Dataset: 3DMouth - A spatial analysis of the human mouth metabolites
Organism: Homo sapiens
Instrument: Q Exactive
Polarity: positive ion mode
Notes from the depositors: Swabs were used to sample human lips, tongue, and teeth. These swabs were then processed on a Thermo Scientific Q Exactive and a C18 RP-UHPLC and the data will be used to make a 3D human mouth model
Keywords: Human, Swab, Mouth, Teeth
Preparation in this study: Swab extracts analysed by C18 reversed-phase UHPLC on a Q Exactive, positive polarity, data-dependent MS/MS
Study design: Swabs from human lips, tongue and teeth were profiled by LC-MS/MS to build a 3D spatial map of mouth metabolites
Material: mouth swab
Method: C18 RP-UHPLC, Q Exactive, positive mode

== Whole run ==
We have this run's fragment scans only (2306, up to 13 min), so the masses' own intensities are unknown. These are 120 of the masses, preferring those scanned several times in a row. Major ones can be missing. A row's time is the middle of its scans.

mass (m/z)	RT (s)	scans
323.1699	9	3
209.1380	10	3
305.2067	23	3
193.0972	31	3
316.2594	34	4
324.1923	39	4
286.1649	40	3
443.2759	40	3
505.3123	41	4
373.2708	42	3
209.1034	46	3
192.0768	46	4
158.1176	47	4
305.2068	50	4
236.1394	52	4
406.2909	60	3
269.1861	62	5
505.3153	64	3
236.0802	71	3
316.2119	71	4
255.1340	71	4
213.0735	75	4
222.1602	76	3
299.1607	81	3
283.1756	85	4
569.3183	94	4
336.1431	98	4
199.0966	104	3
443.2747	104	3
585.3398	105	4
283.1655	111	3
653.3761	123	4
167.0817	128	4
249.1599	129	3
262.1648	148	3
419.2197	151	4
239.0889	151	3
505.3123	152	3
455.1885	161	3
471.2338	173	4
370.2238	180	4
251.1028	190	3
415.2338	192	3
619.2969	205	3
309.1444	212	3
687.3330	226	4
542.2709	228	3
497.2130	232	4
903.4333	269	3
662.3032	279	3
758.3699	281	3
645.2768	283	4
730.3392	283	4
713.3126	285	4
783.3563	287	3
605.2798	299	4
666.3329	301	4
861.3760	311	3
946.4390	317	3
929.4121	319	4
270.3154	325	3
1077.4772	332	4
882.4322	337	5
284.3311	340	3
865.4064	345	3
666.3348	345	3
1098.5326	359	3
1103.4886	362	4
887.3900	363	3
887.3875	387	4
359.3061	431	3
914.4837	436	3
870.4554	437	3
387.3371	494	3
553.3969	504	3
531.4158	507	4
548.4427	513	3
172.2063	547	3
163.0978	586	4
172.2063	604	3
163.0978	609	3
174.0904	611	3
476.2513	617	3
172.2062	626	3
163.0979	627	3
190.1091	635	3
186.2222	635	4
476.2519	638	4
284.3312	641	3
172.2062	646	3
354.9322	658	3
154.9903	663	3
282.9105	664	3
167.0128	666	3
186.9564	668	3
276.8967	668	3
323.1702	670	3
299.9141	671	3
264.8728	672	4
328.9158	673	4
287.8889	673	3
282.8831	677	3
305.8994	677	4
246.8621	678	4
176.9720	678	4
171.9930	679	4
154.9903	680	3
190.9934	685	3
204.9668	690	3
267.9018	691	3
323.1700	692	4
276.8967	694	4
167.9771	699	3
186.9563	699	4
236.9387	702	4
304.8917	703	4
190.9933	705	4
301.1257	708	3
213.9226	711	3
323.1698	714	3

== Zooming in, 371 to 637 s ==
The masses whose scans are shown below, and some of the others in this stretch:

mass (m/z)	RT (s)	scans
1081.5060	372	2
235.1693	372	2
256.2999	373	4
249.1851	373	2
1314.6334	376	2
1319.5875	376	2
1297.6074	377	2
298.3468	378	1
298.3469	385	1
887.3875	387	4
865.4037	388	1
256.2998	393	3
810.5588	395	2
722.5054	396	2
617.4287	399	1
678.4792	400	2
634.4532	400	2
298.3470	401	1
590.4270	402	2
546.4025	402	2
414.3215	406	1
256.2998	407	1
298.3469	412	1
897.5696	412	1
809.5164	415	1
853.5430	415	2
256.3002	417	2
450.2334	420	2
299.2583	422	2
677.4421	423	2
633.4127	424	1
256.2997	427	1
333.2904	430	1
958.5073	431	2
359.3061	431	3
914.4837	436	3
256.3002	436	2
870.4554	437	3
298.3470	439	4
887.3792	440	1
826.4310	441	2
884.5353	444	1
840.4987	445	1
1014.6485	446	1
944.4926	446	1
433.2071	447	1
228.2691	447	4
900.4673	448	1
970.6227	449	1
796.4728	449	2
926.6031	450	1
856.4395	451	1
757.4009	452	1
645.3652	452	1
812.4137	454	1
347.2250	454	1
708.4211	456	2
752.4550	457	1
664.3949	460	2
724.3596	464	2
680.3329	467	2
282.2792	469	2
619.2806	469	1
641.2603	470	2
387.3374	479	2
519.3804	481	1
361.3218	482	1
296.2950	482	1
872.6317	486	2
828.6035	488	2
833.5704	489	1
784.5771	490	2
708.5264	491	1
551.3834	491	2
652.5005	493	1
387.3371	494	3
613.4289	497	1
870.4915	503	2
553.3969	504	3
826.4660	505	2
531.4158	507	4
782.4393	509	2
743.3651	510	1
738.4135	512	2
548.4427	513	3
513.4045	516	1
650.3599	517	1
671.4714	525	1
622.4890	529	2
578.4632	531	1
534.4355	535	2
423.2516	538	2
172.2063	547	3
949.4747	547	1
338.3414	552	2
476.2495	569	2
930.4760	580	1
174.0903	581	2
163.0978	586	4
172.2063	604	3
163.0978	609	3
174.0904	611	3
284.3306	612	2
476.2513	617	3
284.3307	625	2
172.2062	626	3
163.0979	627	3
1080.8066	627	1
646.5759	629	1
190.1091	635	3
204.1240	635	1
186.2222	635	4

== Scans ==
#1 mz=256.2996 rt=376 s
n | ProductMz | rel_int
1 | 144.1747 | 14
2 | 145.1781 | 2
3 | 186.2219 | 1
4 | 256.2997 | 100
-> The ion is C17H38N+. Confidence 1.00.
Peaks:
  144.1747 = C9H22N+
  186.2219 = C12H28N+
  256.2997 = C17H38N+ (precursor)

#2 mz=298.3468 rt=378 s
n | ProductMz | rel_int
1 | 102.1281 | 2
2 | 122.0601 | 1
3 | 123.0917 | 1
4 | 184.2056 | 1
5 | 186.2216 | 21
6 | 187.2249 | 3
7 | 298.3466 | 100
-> The ion is C20H44N+. Confidence 0.97.
Peaks:
  102.1281 = C6H16N+
  186.2216 = C12H28N+
  298.3466 = C20H44N+ (precursor)

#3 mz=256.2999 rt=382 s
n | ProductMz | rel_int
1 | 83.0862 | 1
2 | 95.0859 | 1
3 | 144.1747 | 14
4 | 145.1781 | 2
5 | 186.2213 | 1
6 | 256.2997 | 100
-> The ion is C17H38N+. Confidence 1.00.
Peaks:
  83.0862 = C6H11+
  144.1747 = C9H22N+
  186.2213 = C12H28N+
  256.2997 = C17H38N+ (precursor)

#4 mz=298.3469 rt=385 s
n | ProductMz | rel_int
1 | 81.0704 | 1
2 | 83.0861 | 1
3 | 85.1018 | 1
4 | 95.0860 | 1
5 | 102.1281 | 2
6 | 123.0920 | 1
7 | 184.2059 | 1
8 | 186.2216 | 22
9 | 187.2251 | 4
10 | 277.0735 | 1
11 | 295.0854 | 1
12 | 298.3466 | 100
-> The ion is C20H44N+. Confidence 0.97. Likely class: Organonitrogen compounds.
Peaks:
  102.1281 = C6H16N+
  186.2216 = C12H28N+
  298.3466 = C20H44N+ (precursor)

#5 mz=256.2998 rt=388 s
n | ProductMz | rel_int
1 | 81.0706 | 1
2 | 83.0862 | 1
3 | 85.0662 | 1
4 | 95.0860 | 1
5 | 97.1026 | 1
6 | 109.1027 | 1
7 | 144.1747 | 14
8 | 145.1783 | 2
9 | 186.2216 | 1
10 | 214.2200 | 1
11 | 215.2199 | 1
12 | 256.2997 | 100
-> The ion is C17H38N+. Confidence 1.00.
Peaks:
  83.0862 = C6H11+
  97.1026 = C7H13+
  144.1747 = C9H22N+
  186.2216 = C12H28N+
  256.2997 = C17H38N+ (precursor)

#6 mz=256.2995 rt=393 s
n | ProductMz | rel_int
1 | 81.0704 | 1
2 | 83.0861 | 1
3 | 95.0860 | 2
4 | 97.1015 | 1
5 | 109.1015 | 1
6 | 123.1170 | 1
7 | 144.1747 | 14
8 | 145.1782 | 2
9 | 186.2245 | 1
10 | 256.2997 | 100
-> The ion is C17H38N+. Confidence 1.00.
Peaks:
  83.0861 = C6H11+
  97.1015 = C7H13+
  144.1747 = C9H22N+
  256.2997 = C17H38N+ (precursor)

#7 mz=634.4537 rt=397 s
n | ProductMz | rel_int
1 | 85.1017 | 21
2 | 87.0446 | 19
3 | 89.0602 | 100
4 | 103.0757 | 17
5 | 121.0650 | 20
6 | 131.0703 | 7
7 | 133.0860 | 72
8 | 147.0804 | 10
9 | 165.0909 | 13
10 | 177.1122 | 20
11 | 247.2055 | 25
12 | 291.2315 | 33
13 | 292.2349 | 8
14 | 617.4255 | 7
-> Tentative: Nonoxynol-9 (C33H60O10, [M+NH4]+), C(CCCCC)CCCc1ccc(OCCOCCOCCOCCOCCOCCOCCOCCOCCO)cc1, or a close isomer.
Peaks:
  85.1017 = C6H13+
  87.0446 = C4H7O2+
  89.0602 = C4H9O2+
  121.0650 = C8H9O+
  131.0703 = C6H11O3+
  133.0860 = C6H13O3+
  147.0804 = C10H11O+
  165.0909 = C10H13O2+
  177.1122 = C8H17O4+
  247.2055 = C17H27O+
  291.2315 = C19H31O2+
  617.4255 = C33H61O10+

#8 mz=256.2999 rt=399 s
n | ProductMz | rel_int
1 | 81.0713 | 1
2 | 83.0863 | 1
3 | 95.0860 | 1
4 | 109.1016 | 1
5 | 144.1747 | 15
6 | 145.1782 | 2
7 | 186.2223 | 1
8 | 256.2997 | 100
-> The ion is C17H38N+. Confidence 1.00. Likely class: Organonitrogen compounds.
Peaks:
  83.0863 = C6H11+
  144.1747 = C9H22N+
  186.2223 = C12H28N+
  256.2997 = C17H38N+ (precursor)

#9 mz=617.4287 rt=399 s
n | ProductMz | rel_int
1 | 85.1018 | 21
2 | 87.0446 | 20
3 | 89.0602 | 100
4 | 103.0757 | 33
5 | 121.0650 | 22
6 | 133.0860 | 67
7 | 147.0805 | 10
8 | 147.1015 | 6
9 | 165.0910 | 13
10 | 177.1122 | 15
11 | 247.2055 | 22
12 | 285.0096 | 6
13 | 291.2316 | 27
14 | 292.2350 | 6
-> Elutes with scan 7, and the two masses fit one molecule, C33H60O10, as [M+NH4]+ there and [M+H]+ here. Tentatively Nonoxynol-9, CCCCCCCCCc1ccc(OCCOCCOCCOCCOCCOCCOCCOCCOCCO)cc1 or a related isomer (C33H60O10, [M+H]+). Confidence 0.65.
Peaks:
  85.1018 = C6H13+
  87.0446 = C4H7O2+
  89.0602 = C4H9O2+
  103.0757 = C5H11O2+
  121.0650 = C8H9O+
  133.0860 = C6H13O3+
  147.0805 = C10H11O+
  147.1015 = C7H15O3+
  165.0910 = C10H13O2+
  177.1122 = C8H17O4+
  247.2055 = C17H27O+
  291.2316 = C19H31O2+

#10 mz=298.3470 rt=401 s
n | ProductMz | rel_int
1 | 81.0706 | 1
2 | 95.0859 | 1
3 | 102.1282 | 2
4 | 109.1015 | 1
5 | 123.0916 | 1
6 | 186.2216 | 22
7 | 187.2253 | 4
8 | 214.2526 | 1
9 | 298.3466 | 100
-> The ion is C20H44N+. Confidence 0.97. Likely class: Organonitrogen compounds.
Peaks:
  102.1282 = C6H16N+
  186.2216 = C12H28N+
  298.3466 = C20H44N+ (precursor)

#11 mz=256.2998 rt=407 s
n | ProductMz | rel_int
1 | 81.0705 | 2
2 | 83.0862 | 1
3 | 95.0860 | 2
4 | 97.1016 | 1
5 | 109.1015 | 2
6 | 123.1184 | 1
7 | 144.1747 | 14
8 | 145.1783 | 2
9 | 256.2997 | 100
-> The ion is C17H38N+. Confidence 1.00.
Peaks:
  83.0862 = C6H11+
  97.1016 = C7H13+
  144.1747 = C9H22N+
  256.2997 = C17H38N+ (precursor)

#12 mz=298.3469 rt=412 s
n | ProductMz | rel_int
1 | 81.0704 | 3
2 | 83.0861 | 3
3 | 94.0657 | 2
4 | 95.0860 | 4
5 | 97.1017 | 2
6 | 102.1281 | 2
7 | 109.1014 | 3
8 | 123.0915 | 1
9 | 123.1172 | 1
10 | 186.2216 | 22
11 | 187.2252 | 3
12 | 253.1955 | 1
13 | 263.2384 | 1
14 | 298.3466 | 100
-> The ion is C20H44N+. Confidence 0.97.
Peaks:
  83.0861 = C6H11+
  97.1017 = C7H13+
  102.1281 = C6H16N+
  186.2216 = C12H28N+
  298.3466 = C20H44N+ (precursor)

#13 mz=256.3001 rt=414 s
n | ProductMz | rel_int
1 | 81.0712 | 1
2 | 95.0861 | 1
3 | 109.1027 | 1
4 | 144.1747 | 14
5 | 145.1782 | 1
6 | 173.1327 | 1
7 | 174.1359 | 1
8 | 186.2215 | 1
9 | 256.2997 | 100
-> The ion is C17H38N+. Confidence 1.00.
Peaks:
  144.1747 = C9H22N+
  186.2215 = C12H28N+
  256.2997 = C17H38N+ (precursor)

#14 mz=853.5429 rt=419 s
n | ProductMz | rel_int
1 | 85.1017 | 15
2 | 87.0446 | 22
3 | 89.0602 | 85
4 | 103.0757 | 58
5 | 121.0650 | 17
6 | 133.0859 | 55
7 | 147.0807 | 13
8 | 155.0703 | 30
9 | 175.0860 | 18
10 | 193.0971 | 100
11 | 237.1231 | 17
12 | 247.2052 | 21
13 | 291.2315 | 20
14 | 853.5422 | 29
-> By mass alone: 89.0602 C4H9O2+, 87.0446 C4H7O2+, 85.1017 C6H13+.

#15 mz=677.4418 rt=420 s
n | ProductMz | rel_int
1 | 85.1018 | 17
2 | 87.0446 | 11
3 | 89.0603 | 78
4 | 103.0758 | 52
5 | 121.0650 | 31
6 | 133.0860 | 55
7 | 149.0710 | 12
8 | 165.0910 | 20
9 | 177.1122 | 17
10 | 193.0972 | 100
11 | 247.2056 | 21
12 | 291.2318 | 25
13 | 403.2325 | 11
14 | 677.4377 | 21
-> By mass alone: 89.0603 C4H9O2+, 87.0446 C4H7O2+, 85.1018 C6H13+.

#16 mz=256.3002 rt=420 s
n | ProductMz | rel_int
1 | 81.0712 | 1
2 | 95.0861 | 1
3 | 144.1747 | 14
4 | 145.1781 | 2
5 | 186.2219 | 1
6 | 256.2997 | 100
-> The ion is C17H38N+. Confidence 1.00. Likely class: Organonitrogen compounds.
Peaks:
  144.1747 = C9H22N+
  186.2219 = C12H28N+
  256.2997 = C17H38N+ (precursor)

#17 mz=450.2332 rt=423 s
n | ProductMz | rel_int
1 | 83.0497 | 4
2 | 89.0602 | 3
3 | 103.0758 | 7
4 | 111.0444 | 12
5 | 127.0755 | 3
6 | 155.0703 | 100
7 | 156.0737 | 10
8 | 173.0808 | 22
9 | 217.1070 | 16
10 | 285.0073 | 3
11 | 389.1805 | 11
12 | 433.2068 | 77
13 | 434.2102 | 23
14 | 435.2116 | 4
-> Likely 1,4,7,14,17,20-hexaoxacyclohexacosane-8,13,21,26-tetrone, O=C1CCCCC(=O)OCCOCCOC(=O)CCCCC(=O)OCCOCCO1 (C20H32O10, [M+NH4]+). Confidence 0.74.
Candidates for C20H32O10 [M+NH4]+, with the chance of each:
  1,4,7,14,17,20-hexaoxacyclohexacosane-8,13,21,26-tetrone, O=C1CCCCC(=O)OCCOCCOC(=O)CCCCC(=O)OCCOCCO1 (0.74)
  other (0.26)
Peaks:
  83.0497 = C5H7O+
  103.0758 = C5H11O2+
  111.0444 = C6H7O2+
  173.0808 = C8H13O4+
  217.1070 = C10H17O5+
  389.1805 = C18H29O9+
  433.2068 = C20H33O10+

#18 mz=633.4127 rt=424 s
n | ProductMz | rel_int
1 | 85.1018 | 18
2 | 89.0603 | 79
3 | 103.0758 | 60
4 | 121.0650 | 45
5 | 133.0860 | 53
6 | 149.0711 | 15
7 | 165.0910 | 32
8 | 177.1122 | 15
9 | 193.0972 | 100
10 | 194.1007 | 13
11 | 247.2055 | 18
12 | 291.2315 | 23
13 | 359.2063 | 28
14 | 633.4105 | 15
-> Tentative composition C33H62O9P+. Another ion of the same compound would help confirm this. Confidence 0.53.
Peaks:
  85.1018 = C6H13+
  103.0758 = C5H11O2+
  121.0650 = C8H9O+
  165.0910 = C10H13O2+
  247.2055 = C17H27O+
  291.2315 = C19H31O2+
  633.4105 = C33H62O9P+ (precursor)

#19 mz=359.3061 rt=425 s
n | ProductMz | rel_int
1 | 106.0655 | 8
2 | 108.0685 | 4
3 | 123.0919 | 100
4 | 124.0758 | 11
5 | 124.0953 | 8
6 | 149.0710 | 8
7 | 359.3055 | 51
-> Likely formula C23H38N2O ([M+H]+, ion C23H39N2O+). Confidence 0.98.
Peaks:
  106.0655 = C7H8N+
  123.0919 = C7H11N2+
  124.0758 = C7H10NO+
  149.0710 = C8H9N2O+
  359.3055 = C23H39N2O+ (precursor)

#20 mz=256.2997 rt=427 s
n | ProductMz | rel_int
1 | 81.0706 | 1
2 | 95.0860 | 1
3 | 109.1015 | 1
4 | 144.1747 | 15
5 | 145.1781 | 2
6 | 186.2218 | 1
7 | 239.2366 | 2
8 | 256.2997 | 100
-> The ion is C17H38N+. Confidence 1.00.
Peaks:
  144.1747 = C9H22N+
  186.2218 = C12H28N+
  256.2997 = C17H38N+ (precursor)

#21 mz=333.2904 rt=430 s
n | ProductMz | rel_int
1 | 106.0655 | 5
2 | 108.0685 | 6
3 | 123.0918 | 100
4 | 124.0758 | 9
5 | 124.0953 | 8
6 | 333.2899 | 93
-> Likely formula C21H36N2O ([M+H]+, ion C21H37N2O+). Confidence 1.00.
Candidates for C21H36N2O [M+H]+, with the chance of each:
  N-(3-amino-4-methylphenyl)tetradecanamide, CCCCCCCCCCCCCC(=O)Nc1ccc(C)c(N)c1 (0.15)
  CCCCCCCCCCCCCC(=O)Nc1cc(N)ccc1C (in silico) (0.03)
  other (0.82)
Peaks:
  106.0655 = C7H8N+
  123.0918 = C7H11N2+
  124.0758 = C7H10NO+
  333.2899 = C21H37N2O+ (precursor)

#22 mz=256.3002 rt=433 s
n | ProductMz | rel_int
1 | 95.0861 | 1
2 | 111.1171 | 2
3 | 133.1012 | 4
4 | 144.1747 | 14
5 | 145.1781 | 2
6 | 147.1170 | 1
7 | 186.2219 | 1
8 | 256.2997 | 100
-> The ion is C17H38N+. Confidence 1.00.
Peaks:
  111.1171 = C8H15+
  144.1747 = C9H22N+
  256.2997 = C17H38N+ (precursor)

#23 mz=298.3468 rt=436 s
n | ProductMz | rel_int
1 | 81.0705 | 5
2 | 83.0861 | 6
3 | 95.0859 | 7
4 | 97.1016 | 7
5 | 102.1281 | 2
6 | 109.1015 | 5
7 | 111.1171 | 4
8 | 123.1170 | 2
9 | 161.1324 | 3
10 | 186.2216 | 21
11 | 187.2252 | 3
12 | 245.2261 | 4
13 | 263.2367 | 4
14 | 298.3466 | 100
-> Tentative composition C20H44N+. This scan alone may not settle the call. Confidence 0.85.
Peaks:
  83.0861 = C6H11+
  97.1016 = C7H13+
  102.1281 = C6H16N+
  111.1171 = C8H15+
  186.2216 = C12H28N+
  298.3466 = C20H44N+ (precursor)

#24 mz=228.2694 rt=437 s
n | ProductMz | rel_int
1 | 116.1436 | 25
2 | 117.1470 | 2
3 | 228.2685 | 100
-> The ion is C15H34N+. Confidence 0.98. Likely class: Organonitrogen compounds.
Peaks:
  116.1436 = C7H18N+
  228.2685 = C15H34N+ (precursor)

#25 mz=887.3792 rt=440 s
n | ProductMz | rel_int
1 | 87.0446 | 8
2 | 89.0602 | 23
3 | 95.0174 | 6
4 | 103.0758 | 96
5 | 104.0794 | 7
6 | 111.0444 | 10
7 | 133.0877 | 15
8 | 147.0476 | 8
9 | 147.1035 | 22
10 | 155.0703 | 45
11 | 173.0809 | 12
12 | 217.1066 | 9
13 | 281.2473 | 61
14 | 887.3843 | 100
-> Likely formula C40H64O20 ([M+Na]+, ion C40H64NaO20+). Another ion of the same compound would help confirm this. Confidence 0.71.
Peaks:
  87.0446 = C4H7O2+
  89.0602 = C4H9O2+
  103.0758 = C5H11O2+
  111.0444 = C6H7O2+
  133.0877 = C6H13O3+
  147.1035 = C7H15O3+
  887.3843 = C40H64NaO20+ (precursor)

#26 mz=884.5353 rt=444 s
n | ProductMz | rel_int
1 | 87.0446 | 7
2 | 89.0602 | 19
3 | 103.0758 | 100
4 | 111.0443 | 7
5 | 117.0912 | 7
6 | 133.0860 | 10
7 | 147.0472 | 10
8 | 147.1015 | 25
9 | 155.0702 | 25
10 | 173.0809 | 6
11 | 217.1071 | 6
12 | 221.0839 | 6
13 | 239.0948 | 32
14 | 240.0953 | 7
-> By mass alone: 89.0602 C4H9O2+, 87.0446 C4H7O2+.

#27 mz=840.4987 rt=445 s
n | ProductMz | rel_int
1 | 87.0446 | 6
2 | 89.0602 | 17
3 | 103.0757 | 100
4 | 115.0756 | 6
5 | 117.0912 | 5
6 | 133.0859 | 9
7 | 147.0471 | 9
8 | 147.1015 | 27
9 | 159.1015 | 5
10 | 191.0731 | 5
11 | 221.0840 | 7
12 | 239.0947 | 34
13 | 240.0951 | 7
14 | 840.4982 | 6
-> By mass alone: 89.0602 C4H9O2+, 87.0446 C4H7O2+.

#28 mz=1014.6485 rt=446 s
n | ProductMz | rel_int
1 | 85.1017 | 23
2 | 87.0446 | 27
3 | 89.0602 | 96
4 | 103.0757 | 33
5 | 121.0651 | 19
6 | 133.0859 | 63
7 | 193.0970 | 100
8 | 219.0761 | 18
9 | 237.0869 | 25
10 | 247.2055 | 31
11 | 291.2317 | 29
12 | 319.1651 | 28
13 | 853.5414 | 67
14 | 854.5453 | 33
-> By mass alone: 89.0602 C4H9O2+, 87.0446 C4H7O2+, 85.1017 C6H13+.

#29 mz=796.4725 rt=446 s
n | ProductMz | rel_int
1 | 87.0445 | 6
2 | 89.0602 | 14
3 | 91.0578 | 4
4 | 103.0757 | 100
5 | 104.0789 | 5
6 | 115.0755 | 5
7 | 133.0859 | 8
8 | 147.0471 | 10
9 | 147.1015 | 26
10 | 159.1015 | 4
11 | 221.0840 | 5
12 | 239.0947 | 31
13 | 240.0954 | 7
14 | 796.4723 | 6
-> By mass alone: 89.0602 C4H9O2+, 87.0445 C4H7O2+.

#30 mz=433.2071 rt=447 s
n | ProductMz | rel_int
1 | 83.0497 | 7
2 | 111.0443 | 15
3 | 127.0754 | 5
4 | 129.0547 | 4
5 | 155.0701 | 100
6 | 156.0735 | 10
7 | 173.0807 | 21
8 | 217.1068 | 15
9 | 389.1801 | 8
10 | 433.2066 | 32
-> Tentatively 1,4,7,14,17,20-hexaoxacyclohexacosane-8,13,21,26-tetrone, O=C1CCCCC(=O)OCCOCCOC(=O)CCCCC(=O)OCCOCCO1 (C20H32O10, [M+H]+). Confidence 0.67. Likely class: Carboxylic acids and derivatives.
Candidates for C20H32O10 [M+H]+, with the chance of each:
  1,4,7,14,17,20-hexaoxacyclohexacosane-8,13,21,26-tetrone, O=C1CCCCC(=O)OCCOCCOC(=O)CCCCC(=O)OCCOCCO1 (0.67)
  other (0.33)
Peaks:
  83.0497 = C5H7O+
  111.0443 = C6H7O2+
  127.0754 = C7H11O2+
  129.0547 = C6H9O3+
  173.0807 = C8H13O4+
  217.1068 = C10H17O5+
  389.1801 = C18H29O9+
  433.2066 = C20H33O10+ (precursor)

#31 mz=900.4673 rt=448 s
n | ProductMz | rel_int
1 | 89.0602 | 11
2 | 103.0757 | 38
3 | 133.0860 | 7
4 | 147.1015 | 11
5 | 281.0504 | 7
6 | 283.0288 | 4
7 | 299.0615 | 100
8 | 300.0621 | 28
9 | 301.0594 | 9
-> Reads as siloxane background ion. Confidence 0.95.

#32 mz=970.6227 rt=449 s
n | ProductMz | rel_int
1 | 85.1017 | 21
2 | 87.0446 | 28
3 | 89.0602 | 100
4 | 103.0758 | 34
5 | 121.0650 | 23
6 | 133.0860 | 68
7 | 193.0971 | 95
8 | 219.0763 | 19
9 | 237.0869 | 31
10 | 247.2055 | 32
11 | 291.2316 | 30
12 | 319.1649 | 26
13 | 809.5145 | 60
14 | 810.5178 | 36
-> By mass alone: 89.0602 C4H9O2+, 87.0446 C4H7O2+, 85.1017 C6H13+.

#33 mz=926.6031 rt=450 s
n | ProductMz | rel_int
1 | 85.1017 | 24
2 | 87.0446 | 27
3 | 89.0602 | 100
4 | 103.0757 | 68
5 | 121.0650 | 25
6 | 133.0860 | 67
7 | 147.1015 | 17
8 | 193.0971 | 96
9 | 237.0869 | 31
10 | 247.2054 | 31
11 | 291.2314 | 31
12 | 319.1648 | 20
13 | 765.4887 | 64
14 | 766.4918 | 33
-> By mass alone: 89.0602 C4H9O2+, 87.0446 C4H7O2+, 85.1017 C6H13+.

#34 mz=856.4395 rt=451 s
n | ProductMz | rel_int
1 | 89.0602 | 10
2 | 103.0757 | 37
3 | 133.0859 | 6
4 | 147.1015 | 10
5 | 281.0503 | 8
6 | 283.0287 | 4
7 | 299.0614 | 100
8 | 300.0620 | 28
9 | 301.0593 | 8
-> Reads as siloxane background ion. Confidence 0.95.

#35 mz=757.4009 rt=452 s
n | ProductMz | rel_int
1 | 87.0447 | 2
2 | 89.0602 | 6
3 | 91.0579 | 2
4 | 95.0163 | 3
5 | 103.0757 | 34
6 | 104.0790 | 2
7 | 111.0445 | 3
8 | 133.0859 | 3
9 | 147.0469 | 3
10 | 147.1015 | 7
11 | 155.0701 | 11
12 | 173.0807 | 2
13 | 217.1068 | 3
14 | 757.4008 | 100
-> By mass alone: 89.0602 C4H9O2+, 87.0447 C4H7O2+.

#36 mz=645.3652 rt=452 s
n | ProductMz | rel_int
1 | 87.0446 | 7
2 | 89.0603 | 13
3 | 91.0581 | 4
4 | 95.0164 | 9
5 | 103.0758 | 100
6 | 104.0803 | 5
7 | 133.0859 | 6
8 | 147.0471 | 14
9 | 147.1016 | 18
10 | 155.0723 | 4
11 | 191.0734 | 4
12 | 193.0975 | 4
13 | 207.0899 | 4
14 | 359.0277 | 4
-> By mass alone: 89.0603 C4H9O2+, 87.0446 C4H7O2+.

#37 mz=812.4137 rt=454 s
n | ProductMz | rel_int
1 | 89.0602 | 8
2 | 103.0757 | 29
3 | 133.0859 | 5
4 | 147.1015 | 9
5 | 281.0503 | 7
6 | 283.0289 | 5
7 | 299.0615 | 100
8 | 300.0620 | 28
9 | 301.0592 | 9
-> Reads as siloxane background ion. Confidence 0.95.

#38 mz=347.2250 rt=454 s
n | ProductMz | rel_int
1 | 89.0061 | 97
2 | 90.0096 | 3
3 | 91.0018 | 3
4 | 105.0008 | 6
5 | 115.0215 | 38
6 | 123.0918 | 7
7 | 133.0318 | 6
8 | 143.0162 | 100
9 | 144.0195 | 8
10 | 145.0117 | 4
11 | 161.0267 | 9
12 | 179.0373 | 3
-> Tentatively 3-(3-dodecoxy-3-oxopropyl)sulfanylpropanoic acid, CCCCCCCCCCCCOC(=O)CCSCCC(=O)O or a related isomer (C18H34O4S, [M+H]+). Confidence 0.61.
Peaks:
  89.0061 = C3H5OS+
  105.0008 = C3H5O2S+
  115.0215 = C5H7OS+
  133.0318 = C5H9O2S+
  143.0162 = C6H7O2S+
  161.0267 = C6H9O3S+

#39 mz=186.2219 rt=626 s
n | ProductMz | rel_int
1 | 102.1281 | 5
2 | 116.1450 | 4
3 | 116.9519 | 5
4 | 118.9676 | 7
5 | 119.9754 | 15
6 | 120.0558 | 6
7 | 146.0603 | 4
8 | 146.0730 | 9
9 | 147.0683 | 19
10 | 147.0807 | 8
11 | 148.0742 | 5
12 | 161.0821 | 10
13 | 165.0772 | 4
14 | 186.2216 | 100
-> Tentative composition C12H28N+. May be an in-source fragment.

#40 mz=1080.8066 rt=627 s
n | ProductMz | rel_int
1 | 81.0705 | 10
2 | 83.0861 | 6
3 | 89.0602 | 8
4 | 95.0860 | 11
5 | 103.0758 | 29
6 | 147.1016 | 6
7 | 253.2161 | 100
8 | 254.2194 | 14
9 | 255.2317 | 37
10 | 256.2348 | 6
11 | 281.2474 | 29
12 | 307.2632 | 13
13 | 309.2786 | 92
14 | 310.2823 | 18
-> By mass alone: 89.0602 C4H9O2+, 83.0861 C6H11+.

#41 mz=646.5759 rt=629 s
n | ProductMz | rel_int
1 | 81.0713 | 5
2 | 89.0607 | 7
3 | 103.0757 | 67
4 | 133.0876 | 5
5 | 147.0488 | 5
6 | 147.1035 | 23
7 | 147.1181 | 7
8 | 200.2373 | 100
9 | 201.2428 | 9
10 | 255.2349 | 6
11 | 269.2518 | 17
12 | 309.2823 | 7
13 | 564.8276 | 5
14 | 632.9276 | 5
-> Tentative composition C41H76NO4+. This scan alone may not settle the call. Confidence 0.69.
Peaks:
  81.0713 = C6H9+
  103.0757 = C5H11O2+
  147.1035 = C7H15O3+
  147.1181 = C11H15+
  200.2373 = C13H30N+
  255.2349 = C16H31O2+
  309.2823 = C20H37O2+

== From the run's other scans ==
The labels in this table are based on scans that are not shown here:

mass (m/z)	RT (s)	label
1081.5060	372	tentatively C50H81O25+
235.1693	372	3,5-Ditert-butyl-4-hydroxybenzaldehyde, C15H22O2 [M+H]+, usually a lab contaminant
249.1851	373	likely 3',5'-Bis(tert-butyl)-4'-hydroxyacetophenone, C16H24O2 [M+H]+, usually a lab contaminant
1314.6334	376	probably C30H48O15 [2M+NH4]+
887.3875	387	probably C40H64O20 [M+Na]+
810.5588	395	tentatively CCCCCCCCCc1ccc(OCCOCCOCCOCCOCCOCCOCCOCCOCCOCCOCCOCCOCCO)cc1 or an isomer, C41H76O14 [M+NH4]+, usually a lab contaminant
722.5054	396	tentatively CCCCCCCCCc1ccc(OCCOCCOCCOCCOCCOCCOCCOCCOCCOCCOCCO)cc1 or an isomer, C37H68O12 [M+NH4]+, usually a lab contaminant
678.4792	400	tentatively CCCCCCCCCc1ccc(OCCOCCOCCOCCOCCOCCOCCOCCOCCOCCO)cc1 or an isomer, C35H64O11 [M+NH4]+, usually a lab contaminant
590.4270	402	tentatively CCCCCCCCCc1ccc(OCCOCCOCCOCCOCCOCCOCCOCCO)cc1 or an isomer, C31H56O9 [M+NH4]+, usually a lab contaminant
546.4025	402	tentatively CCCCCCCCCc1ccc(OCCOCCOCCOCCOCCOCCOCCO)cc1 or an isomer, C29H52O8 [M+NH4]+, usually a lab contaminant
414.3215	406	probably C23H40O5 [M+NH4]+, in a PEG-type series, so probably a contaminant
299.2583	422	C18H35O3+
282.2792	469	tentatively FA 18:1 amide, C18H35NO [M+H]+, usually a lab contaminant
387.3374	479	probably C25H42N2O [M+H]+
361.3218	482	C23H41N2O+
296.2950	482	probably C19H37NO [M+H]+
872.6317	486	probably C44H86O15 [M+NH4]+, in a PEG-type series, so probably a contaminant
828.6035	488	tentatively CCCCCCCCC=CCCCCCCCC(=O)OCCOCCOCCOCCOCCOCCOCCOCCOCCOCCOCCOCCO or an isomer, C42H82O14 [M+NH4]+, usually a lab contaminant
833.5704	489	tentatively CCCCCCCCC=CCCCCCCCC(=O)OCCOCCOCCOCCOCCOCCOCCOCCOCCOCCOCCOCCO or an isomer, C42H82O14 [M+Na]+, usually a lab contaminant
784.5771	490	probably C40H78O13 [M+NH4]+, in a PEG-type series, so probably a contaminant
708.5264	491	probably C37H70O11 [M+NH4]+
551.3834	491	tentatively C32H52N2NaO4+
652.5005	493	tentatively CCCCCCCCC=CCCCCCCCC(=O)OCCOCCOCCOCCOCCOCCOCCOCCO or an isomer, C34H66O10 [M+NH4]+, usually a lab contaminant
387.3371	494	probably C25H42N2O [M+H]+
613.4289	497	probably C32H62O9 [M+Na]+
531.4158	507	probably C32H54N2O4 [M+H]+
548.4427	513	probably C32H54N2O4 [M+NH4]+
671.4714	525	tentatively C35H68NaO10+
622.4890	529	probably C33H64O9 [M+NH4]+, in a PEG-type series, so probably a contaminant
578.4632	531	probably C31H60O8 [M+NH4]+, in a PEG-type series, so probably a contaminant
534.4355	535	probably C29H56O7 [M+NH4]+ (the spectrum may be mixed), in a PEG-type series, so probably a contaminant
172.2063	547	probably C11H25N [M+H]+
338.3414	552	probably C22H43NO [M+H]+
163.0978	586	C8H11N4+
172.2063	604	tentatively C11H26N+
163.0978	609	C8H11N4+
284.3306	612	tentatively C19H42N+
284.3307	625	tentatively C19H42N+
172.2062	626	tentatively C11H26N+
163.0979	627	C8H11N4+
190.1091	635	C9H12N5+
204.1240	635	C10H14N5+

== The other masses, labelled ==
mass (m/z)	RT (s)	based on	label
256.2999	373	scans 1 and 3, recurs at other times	C17H38N+ (perhaps background, or a peak's tail)
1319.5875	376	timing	probably [2M+Na]+ of the molecule that gives 1314.6334 (C30H48O15)
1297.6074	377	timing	probably [2M+H]+ of the molecule that gives 1314.6334 (C30H48O15)
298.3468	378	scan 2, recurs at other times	C20H44N+ (perhaps background, or a peak's tail)
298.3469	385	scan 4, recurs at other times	C20H44N+ (perhaps background, or a peak's tail)
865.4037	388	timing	probably [M+H]+ of the molecule that gives 887.3875 (C40H64O20)
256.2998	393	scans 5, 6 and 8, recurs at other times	C17H38N+ (perhaps background, or a peak's tail)
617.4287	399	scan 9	tentatively Nonoxynol-9 or an isomer, C33H60O10 [M+H]+, usually a lab contaminant
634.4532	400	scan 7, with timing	probably [M+NH4]+ of the molecule that gives 617.4287 (tentatively Nonoxynol-9 or an isomer), usually a lab contaminant
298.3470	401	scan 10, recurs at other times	C20H44N+ (perhaps background, or a peak's tail)
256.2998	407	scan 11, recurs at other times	C17H38N+ (perhaps background, or a peak's tail)
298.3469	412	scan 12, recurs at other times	C20H44N+ (perhaps background, or a peak's tail)
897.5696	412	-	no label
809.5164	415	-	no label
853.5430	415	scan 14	no label
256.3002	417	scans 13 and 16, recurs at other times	C17H38N+ (perhaps background, or a peak's tail)
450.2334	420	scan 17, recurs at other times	likely 1,4,7,14,17,20-hexaoxacyclohexacosane-8,13,21,26-tetrone, C20H32O10 [M+NH4]+, usually a lab contaminant (perhaps background, or a peak's tail)
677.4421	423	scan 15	no label
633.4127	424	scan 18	tentatively C33H62O9P+
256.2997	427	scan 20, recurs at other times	C17H38N+ (perhaps background, or a peak's tail)
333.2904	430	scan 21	probably C21H36N2O [M+H]+
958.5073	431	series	likely a PEG-type polymer or detergent, one of a series 44.026 Da apart in neutral mass
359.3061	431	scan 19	probably C23H38N2O [M+H]+
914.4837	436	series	likely a PEG-type polymer or detergent, one of a series 44.026 Da apart in neutral mass
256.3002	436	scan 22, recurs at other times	C17H38N+ (perhaps background, or a peak's tail)
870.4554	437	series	likely a PEG-type polymer or detergent, one of a series 44.026 Da apart in neutral mass
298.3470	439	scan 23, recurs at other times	tentatively C20H44N+ (perhaps background, or a peak's tail)
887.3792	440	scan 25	probably C40H64O20 [M+Na]+
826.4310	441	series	likely a PEG-type polymer or detergent, one of a series 44.026 Da apart in neutral mass
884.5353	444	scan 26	no label
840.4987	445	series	likely a PEG-type polymer or detergent, one of a series 44.026 Da apart in neutral mass
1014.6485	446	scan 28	no label
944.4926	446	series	likely a PEG-type polymer or detergent, one of a series 44.026 Da apart in neutral mass
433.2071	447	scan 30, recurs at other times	tentatively 1,4,7,14,17,20-hexaoxacyclohexacosane-8,13,21,26-tetrone, C20H32O10 [M+H]+, usually a lab contaminant (perhaps background, or a peak's tail)
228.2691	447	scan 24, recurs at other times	C15H34N+ (perhaps background, or a peak's tail)
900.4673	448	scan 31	probably a siloxane background ion, in a PEG-type series, so probably a contaminant
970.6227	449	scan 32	no label
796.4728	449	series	likely a PEG-type polymer or detergent, one of a series 44.026 Da apart in neutral mass
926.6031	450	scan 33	no label
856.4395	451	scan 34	probably a siloxane background ion, in a PEG-type series, so probably a contaminant
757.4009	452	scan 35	no label
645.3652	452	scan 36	no label
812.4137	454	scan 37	probably a siloxane background ion, in a PEG-type series, so probably a contaminant
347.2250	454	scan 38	tentatively 3-(3-dodecoxy-3-oxopropyl)sulfanylpropanoic acid or an isomer, C18H34O4S [M+H]+, usually a lab contaminant
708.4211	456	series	likely a PEG-type polymer or detergent, one of a series 44.026 Da apart in neutral mass
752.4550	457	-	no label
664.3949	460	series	likely a PEG-type polymer or detergent, one of a series 44.026 Da apart in neutral mass
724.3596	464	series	likely a PEG-type polymer or detergent, one of a series 44.026 Da apart in neutral mass
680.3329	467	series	likely a PEG-type polymer or detergent, one of a series 44.026 Da apart in neutral mass
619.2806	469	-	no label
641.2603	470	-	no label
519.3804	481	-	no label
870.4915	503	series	likely a PEG-type polymer or detergent, one of a series 44.026 Da apart in neutral mass
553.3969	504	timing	probably [M+Na]+ of the molecule that gives 531.4158 (C32H54N2O4)
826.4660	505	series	likely a PEG-type polymer or detergent, one of a series 44.026 Da apart in neutral mass
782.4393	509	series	likely a PEG-type polymer or detergent, one of a series 44.026 Da apart in neutral mass
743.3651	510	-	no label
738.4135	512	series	likely a PEG-type polymer or detergent, one of a series 44.026 Da apart in neutral mass
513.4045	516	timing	probably [M+H-H2O]+ of the molecule that gives 548.4427 (C32H54N2O4)
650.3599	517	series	likely a PEG-type polymer or detergent, one of a series 44.026 Da apart in neutral mass
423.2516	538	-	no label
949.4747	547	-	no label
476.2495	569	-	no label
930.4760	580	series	likely a PEG-type polymer or detergent, one of a series 44.026 Da apart in neutral mass
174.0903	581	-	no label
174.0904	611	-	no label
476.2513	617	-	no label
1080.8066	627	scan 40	no label
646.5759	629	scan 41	tentatively C41H76NO4+
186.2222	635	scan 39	tentatively C12H28N+

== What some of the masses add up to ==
- At 376 s, 3 masses probably come from one molecule, C30H48O15: 1314.6334 [2M+NH4]+, 1297.6074 [2M+H]+ and 1319.5875 [2M+Na]+.
- At 387 s, 2 masses probably come from one molecule, C40H64O20: 887.3875 [M+Na]+ and 865.4037 [M+H]+.
- At 399 s, 2 masses probably come from one molecule, tentatively Nonoxynol-9 or an isomer (C33H60O10), usually a lab contaminant: 617.4287 [M+H]+ and 634.4532 [M+NH4]+.
- At 507 s, 2 masses probably come from one molecule, C32H54N2O4: 531.4158 [M+H]+ and 553.3969 [M+Na]+.
- At 513 s, 2 masses probably come from one molecule, C32H54N2O4: 548.4427 [M+NH4]+ and 513.4045 [M+H-H2O]+.